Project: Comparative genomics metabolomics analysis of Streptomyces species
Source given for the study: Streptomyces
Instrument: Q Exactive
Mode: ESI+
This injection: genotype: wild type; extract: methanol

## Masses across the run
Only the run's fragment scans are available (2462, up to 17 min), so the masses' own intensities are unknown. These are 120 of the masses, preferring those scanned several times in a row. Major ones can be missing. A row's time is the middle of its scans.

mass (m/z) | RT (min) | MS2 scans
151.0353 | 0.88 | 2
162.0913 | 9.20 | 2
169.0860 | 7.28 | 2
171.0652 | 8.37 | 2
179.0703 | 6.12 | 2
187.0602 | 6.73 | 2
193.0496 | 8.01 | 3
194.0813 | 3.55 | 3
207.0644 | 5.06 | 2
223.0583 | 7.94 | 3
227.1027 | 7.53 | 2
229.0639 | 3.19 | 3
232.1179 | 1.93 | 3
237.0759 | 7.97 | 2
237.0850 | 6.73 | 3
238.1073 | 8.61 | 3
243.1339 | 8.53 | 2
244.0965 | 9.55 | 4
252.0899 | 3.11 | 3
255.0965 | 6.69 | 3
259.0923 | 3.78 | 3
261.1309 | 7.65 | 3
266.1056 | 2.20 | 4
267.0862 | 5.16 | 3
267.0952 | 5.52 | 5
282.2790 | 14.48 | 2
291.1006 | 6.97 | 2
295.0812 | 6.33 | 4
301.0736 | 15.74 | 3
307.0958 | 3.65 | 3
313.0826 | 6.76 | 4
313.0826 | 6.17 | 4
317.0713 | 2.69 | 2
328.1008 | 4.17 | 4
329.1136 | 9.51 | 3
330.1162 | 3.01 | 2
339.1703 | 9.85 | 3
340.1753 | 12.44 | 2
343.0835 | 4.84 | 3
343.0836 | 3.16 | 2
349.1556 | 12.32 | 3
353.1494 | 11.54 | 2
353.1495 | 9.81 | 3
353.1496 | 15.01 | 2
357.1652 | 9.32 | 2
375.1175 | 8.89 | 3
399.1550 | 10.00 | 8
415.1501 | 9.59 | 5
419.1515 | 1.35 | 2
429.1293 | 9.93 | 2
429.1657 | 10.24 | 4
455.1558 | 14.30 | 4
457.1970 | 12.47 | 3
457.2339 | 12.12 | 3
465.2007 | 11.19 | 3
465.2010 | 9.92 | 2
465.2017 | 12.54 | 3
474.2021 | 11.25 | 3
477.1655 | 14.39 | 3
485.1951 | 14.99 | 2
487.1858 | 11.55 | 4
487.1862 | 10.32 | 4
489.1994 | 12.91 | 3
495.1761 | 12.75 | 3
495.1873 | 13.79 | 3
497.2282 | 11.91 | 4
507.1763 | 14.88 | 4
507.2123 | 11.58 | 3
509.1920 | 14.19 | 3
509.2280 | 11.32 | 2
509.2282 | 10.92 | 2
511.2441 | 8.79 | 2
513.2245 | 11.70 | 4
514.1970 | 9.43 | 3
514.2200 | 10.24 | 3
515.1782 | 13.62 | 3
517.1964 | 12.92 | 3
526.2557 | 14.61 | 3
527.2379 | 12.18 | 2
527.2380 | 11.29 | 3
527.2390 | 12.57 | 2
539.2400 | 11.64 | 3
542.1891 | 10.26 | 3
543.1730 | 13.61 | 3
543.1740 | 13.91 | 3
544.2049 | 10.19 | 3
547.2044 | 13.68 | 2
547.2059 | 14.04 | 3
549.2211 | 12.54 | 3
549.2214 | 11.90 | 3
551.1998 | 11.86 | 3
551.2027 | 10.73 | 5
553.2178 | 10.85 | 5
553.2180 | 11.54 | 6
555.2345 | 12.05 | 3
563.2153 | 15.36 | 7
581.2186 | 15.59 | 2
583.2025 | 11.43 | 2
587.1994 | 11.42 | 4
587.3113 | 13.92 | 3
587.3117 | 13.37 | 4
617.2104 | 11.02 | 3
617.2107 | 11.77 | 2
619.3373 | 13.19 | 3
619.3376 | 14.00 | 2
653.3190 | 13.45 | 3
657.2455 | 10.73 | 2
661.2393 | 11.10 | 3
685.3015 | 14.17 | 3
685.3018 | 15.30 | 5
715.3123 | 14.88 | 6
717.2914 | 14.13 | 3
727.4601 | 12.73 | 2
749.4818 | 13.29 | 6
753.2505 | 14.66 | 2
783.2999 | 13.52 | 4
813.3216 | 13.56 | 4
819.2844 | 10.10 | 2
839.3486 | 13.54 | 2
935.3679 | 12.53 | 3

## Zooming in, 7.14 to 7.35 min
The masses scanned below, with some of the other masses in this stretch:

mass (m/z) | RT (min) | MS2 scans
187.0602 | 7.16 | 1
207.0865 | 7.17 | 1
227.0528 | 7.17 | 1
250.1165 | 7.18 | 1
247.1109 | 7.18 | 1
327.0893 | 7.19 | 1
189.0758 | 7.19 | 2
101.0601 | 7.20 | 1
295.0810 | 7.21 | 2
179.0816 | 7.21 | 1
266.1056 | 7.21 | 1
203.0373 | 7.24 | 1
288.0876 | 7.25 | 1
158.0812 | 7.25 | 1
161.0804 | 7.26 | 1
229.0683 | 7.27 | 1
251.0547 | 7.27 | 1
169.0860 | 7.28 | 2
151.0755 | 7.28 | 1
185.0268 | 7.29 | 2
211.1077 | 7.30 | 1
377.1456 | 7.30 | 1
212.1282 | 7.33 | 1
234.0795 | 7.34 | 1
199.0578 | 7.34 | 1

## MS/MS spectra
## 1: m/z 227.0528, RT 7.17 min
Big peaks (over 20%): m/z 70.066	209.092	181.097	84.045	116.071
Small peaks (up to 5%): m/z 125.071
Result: Low-mass fragments fit 84.045 C4H6NO+. Formula: undetermined. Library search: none.

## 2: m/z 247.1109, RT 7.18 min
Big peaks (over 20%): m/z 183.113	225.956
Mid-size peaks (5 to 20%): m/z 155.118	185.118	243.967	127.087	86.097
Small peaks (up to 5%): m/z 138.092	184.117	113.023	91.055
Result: C10H19N2O3S+; most likely C10H18N2O3S as [M+H]+. No structure assigned. Confidence 0.92. Class: Carboxylic acids and derivatives. This scan alone may not settle the call.
Fragment ions:
- 183.113 C9H15N2O2+
- 155.118 C8H15N2O+
- 138.092 C8H12NO+
- 127.087 C6H11N2O+
- 113.023 C5H5O3+
- 91.055 C7H7+
- 86.097 C5H12N+

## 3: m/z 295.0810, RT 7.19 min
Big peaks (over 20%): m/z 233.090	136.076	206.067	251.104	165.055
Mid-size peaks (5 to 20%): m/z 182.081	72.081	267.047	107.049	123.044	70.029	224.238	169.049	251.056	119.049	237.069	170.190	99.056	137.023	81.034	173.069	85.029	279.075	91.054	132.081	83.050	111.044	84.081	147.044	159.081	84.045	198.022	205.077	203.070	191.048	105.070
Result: Losses from the precursor: C6H8O6 to 119.049. Low-mass fragments fit 159.081 C11H11O+, 136.076 C8H10NO+, 132.081 C9H10N+, 123.044 C7H7O2+, 111.044 C6H7O2+, 107.049 C7H7O+, 105.070 C8H9+, 99.056 C4H7N2O+, 91.054 C7H7+, 85.029 C4H5O2+, 84.081 C5H10N+, 84.045 C4H6NO+, 83.050 C5H7O+, 81.034 C5H5O+. Formula: undetermined. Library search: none.

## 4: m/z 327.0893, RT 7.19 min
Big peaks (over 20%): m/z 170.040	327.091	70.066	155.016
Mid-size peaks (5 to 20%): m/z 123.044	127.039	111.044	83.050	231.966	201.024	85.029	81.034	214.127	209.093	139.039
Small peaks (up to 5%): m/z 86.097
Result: Low-mass fragments fit 139.039 C7H7O3+, 127.039 C6H7O3+, 123.044 C7H7O2+, 111.044 C6H7O2+, 85.029 C4H5O2+, 83.050 C5H7O+, 81.034 C5H5O+. Formula: undetermined. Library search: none.

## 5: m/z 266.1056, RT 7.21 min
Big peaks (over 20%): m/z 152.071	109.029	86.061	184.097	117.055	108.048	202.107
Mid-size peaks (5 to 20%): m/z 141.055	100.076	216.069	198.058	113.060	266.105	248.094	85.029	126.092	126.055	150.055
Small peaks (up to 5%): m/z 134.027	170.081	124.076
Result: Formula only (level 4): C10H19NO5S, [M+H]+.
Fragment ions:
- 266.105 C10H20NO5S+ precursor
- 216.069 C9H14NO3S+
- 202.107 C9H16NO4+
- 198.058 C9H12NO2S+
- 184.097 C9H14NO3+
- 170.081 C8H12NO3+
- 152.071 C8H10NO2+
- 150.055 C8H8NO2+
- 141.055 C7H9O3+
- 134.027 C4H8NO2S+
- 126.092 C7H12NO+
- 126.055 C6H8NO2+
- 124.076 C7H10NO+
- 117.055 C5H9O3+
- 113.060 C6H9O2+
- 109.029 C6H5O2+
- 108.048 C3H10NOS+
- 100.076 C5H10NO+
- 86.061 C4H8NO+
- 85.029 C4H5O2+

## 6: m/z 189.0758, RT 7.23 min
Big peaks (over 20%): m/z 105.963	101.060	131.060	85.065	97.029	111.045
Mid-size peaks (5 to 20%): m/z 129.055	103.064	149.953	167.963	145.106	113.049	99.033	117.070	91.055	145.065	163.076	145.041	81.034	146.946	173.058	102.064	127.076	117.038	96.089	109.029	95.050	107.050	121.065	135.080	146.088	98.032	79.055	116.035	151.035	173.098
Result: Ion formula probably C8H13O5+. Much of the strong signal is not assigned to this ion.

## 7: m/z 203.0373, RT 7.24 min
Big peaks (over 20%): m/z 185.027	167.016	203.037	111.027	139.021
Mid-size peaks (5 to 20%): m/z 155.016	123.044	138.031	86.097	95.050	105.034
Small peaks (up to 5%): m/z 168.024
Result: C8H11O4S+; most likely C8H10O4S as [M+H]+. No structure assigned. Confidence 0.91.
Fragment ions:
- 203.037 C8H11O4S+ precursor
- 185.027 C8H9O3S+
- 167.016 C8H7O2S+
- 155.016 C7H7O2S+
- 139.021 C7H7OS+
- 123.044 C7H7O2+
- 111.027 C6H7S+
- 105.034 C7H5O+
- 95.050 C6H7O+
Possible structures for C8H10O4S [M+H]+ (probability):
- 2,5-dihydroxy-3-methanesulfinylbenzyl alcohol, C[S+]([O-])c1cc(O)cc(CO)c1O 0.42
- something else 0.58

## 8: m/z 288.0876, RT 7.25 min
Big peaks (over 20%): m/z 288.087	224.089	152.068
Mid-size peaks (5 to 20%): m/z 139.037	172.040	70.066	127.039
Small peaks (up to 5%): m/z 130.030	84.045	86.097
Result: Comes out with scan 5, and the two masses fit one molecule, C10H19NO5S, as [M+H]+ there and [M+Na]+ here. Without that clue: Low-mass fragments fit 127.039 C6H7O3+, 86.097 C5H12N+, 84.045 C4H6NO+. Tentative formulas, best first: C10H19NNaO5S+, score 0.09. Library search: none.

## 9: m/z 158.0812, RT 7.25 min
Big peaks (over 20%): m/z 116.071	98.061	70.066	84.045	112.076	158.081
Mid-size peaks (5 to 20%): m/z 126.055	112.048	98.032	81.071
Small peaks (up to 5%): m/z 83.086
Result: The ion is C7H12NO3+. Confidence 1.00.
Fragment ions:
- 158.081 C7H12NO3+ precursor
- 126.055 C6H8NO2+
- 116.071 C5H10NO2+
- 112.076 C6H10NO+
- 98.061 C5H8NO+
- 84.045 C4H6NO+
- 83.086 C6H11+
- 81.071 C6H9+
- 70.066 C4H8N+
Possible structures for C7H11NO3 [M+H]+ (probability):
- N-acetylproline, CC(=O)N1CCCC1C(=O)O 0.08
- 1-acetylpyrrolidine-3-carboxylic acid, CC(=O)N1CCC(C(=O)O)C1 0.05
- something else 0.87

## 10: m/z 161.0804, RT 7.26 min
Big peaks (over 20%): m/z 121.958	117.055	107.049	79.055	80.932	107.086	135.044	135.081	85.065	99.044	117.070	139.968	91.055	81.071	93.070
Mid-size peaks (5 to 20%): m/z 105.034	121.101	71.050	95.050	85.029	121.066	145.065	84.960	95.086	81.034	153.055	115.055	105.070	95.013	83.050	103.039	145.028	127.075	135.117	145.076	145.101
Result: Ion formula probably C7H13O4+.

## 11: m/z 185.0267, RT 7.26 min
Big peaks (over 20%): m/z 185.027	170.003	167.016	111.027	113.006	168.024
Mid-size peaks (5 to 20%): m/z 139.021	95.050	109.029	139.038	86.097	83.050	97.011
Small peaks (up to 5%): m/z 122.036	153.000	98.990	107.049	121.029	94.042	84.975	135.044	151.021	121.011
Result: Comes out with scan 7, and the two masses fit one molecule, C8H10O4S, as [M+H]+ there and [M+H-H2O]+ here. So this ion is probably C8H9O3S+.
Fragment ions:
- 185.027 C8H9O3S+ precursor
- 170.003 C7H6O3S+•
- 168.024 C8H8O2S+•
- 167.016 C8H7O2S+
- 153.000 C7H5O2S+
- 139.038 C7H7O3+
- 139.021 C7H7OS+
- 135.044 C8H7O2+
- 121.029 C7H5O2+
- 121.011 C7H5S+
- 113.006 C5H5OS+
- 111.027 C6H7S+
- 109.029 C6H5O2+
- 107.049 C7H7O+
- 98.990 C4H3OS+
- 97.011 C5H5S+
- 95.050 C6H7O+
- 84.975 C3HOS+
- 83.050 C5H7O+

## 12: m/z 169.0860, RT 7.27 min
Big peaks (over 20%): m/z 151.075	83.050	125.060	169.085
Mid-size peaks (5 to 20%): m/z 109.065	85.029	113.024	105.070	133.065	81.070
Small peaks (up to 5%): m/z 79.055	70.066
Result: C9H13O3+; most likely C9H12O3 as [M+H]+. No structure assigned. Confidence 0.88.
Fragment ions:
- 169.085 C9H13O3+ precursor
- 151.075 C9H11O2+
- 133.065 C9H9O+
- 125.060 C7H9O2+
- 113.024 C5H5O3+
- 109.065 C7H9O+
- 105.070 C8H9+
- 85.029 C4H5O2+
- 83.050 C5H7O+
- 81.070 C6H9+
- 79.055 C6H7+

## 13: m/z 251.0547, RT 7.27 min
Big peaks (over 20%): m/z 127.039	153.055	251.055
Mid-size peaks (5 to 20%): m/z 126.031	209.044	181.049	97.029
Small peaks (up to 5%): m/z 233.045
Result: The ion is C12H11O6+. Confidence 0.98.
Fragment ions:
- 251.055 C12H11O6+ precursor
- 233.045 C12H9O5+
- 209.044 C10H9O5+
- 181.049 C9H9O4+
- 153.055 C8H9O3+
- 127.039 C6H7O3+
- 97.029 C5H5O2+

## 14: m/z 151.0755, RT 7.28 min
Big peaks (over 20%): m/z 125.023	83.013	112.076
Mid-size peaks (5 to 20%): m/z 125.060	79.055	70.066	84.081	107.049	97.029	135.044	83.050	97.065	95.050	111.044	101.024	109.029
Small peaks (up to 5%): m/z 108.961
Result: Losses from the precursor: C5H8 to 83.013. Low-mass fragments fit 125.060 C7H9O2+, 111.044 C6H7O2+, 109.029 C6H5O2+, 107.049 C7H7O+, 97.065 C6H9O+, 97.029 C5H5O2+, 95.050 C6H7O+, 83.050 C5H7O+, 83.013 C4H3O2+, 79.055 C6H7+. Formula: undetermined. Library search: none.

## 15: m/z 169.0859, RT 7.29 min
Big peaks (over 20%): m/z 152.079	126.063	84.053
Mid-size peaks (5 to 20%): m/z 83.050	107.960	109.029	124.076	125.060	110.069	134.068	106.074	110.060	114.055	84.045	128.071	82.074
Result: C9H13O3+; most likely C9H12O3 as [M+H]+. No structure assigned. Much of the strong signal is not assigned to this ion.

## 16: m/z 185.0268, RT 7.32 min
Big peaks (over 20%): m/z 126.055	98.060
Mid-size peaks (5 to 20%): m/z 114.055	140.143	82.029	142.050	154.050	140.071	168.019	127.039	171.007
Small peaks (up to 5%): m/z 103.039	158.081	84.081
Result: Appears at about the same time as scan 7, and together they fit one molecule, C8H10O4S, as [M+H]+ there and [M+H-H2O]+ here. The ion is then C8H9O3S+.

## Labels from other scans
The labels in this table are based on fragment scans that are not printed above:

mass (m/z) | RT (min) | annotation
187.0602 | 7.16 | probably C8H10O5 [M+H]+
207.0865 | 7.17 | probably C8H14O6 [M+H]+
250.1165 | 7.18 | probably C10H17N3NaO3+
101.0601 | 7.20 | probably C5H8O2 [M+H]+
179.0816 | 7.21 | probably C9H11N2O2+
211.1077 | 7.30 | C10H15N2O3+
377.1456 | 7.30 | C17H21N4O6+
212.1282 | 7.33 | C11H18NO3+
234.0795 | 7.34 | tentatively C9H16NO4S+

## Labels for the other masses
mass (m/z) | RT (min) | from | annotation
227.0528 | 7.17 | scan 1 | unknown
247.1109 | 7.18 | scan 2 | probably C10H18N2O3S [M+H]+
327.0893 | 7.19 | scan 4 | unknown
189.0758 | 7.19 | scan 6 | tentatively C8H13O5+ (the spectrum may be mixed)
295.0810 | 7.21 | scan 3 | unknown
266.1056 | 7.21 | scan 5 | probably C10H19NO5S [M+H]+
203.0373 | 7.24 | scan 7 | probably C8H10O4S [M+H]+
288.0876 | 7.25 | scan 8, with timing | probably [M+Na]+ of the molecule that gives 266.1056 (C10H19NO5S)
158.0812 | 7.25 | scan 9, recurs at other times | C7H12NO3+ (perhaps background, or a peak's tail)
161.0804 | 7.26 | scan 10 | tentatively C7H13O4+
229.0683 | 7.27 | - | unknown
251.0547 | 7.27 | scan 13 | C12H11O6+
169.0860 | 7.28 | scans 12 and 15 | probably C9H12O3 [M+H]+
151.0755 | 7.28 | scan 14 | unknown
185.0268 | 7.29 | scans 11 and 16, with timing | probably [M+H-H2O]+ of the molecule that gives 203.0373 (C8H10O4S)
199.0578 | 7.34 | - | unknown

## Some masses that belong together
- At 7.21 min, 2 masses probably come from one molecule, C10H19NO5S: 266.1056 [M+H]+ and 288.0876 [M+Na]+.
- At 7.24 min, 2 masses probably come from one molecule, C8H10O4S: 203.0373 [M+H]+ and 185.0268 [M+H-H2O]+.